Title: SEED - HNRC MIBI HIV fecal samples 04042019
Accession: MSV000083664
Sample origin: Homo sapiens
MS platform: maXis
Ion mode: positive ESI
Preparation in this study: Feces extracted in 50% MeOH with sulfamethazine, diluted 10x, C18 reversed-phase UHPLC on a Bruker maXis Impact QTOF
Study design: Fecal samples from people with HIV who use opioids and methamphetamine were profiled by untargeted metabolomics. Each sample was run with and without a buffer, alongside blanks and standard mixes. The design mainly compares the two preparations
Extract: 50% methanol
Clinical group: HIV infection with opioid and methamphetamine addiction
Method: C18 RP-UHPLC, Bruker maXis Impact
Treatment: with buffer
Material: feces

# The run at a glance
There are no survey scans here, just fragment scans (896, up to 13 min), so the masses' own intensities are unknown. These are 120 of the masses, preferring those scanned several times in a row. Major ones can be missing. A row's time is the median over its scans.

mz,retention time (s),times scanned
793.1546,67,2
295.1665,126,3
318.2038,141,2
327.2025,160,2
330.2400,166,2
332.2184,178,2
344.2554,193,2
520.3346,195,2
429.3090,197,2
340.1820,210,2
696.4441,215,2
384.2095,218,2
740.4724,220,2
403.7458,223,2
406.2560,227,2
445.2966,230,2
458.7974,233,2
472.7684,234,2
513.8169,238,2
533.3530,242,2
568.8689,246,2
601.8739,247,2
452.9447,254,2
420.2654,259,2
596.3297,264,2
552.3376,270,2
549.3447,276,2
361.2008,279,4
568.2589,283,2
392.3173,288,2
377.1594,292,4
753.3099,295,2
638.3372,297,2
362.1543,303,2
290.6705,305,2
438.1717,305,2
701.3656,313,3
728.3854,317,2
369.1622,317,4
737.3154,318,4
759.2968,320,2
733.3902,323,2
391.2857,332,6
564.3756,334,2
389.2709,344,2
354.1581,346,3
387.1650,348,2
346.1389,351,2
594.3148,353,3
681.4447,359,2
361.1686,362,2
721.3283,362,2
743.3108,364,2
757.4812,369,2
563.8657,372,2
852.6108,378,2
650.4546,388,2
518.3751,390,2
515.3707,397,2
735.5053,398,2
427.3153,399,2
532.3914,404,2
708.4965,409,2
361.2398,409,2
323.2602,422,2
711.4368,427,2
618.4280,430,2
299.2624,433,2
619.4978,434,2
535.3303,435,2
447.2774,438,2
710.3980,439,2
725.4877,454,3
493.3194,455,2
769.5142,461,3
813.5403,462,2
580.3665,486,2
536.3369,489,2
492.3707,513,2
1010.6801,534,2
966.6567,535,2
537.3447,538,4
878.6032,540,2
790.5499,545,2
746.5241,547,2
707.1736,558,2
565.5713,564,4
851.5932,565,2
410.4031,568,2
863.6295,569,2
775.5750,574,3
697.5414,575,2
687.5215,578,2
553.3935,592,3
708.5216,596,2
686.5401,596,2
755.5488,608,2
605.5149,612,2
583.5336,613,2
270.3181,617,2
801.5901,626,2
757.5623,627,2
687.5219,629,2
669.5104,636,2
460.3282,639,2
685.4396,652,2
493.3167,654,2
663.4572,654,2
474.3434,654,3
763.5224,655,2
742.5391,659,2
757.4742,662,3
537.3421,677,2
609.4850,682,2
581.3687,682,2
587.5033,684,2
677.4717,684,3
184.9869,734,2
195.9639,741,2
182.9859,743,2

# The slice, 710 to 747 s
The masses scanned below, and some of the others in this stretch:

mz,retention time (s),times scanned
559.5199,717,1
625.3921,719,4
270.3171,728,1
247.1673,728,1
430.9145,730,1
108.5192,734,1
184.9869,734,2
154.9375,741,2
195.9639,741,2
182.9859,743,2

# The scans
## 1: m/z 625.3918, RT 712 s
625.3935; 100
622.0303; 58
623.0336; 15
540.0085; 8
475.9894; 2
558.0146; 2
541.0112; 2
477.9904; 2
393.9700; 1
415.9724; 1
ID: Ion formula probably C32H58NaO10+. This ion alone may not settle the call.

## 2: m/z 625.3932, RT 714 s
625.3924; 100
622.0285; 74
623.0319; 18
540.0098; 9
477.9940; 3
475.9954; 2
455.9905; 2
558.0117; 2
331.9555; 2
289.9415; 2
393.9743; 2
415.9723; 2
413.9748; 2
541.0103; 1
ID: Ion formula probably C32H58NaO10+. This ion alone may not settle the call.

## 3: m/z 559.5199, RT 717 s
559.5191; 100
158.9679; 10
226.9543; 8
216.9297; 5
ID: Reads as inorganic or metal-containing ion. A better scan would help confirm this.

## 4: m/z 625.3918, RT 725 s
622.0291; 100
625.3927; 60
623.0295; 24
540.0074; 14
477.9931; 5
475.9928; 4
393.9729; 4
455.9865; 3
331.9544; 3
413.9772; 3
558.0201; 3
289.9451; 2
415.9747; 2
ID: Ion formula C32H58NaO10+; adduct and structure open. This ion alone may not settle the call. Some main peaks are unassigned, so the spectrum may be mixed.

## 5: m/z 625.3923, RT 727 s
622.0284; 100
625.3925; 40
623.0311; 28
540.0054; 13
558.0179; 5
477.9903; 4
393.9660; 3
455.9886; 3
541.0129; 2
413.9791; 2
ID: Ion formula probably C32H58NaO10+. This ion alone may not settle the call. Some main peaks are unassigned, so the spectrum may be mixed.

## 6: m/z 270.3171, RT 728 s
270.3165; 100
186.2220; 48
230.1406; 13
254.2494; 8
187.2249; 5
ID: Ion formula C18H40N+; adduct and structure open.
Assigned peaks:
186.2220: C12H28N+ (C6H12 lost)
270.3165: C18H40N+ precursor

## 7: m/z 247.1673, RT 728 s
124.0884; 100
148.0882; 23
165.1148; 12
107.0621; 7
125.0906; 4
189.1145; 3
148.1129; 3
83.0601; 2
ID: Ion formula probably C12H19N6+.
Assigned peaks:
107.0621: C6H7N2+
124.0884: C6H10N3+
148.0882: C8H10N3+ (C4H9N3 lost)
165.1148: C8H13N4+ (C4H6N2 lost)

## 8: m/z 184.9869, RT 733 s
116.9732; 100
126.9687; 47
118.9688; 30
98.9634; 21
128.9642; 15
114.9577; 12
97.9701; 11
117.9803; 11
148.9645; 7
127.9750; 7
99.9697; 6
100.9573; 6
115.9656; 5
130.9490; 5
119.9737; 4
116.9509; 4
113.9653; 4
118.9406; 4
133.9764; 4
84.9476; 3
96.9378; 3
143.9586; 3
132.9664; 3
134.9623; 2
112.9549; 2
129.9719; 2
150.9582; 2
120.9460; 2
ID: Reads as inorganic or metal-containing ion.

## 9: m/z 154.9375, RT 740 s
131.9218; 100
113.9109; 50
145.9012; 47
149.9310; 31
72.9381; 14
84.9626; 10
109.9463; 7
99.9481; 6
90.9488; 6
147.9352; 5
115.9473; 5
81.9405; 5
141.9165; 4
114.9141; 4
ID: Reads as inorganic or metal-containing ion.

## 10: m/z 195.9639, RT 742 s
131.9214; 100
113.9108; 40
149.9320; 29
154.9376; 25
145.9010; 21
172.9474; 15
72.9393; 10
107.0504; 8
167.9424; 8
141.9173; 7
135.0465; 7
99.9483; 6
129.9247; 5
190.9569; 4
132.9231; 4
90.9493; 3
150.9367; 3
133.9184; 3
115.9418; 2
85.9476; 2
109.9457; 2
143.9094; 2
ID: Reads as inorganic or metal-containing ion.

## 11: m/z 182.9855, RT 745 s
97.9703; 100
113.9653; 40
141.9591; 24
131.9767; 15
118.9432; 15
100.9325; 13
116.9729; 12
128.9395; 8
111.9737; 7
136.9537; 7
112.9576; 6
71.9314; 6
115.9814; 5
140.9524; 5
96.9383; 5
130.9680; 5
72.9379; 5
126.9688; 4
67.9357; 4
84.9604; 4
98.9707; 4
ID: Reads as inorganic or metal-containing ion.

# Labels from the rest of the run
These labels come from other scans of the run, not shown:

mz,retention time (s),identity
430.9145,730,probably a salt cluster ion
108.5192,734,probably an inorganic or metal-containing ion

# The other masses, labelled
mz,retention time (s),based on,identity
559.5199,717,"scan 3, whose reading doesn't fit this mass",unassigned
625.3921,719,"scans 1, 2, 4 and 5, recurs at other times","tentatively C32H58NaO10+ (perhaps background, or a peak's tail)"
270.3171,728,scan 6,C18H40N+
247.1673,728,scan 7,tentatively C12H19N6+
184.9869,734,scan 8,probably an inorganic or metal-containing ion
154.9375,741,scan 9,probably an inorganic or metal-containing ion
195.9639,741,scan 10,probably an inorganic or metal-containing ion
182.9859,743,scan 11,probably an inorganic or metal-containing ion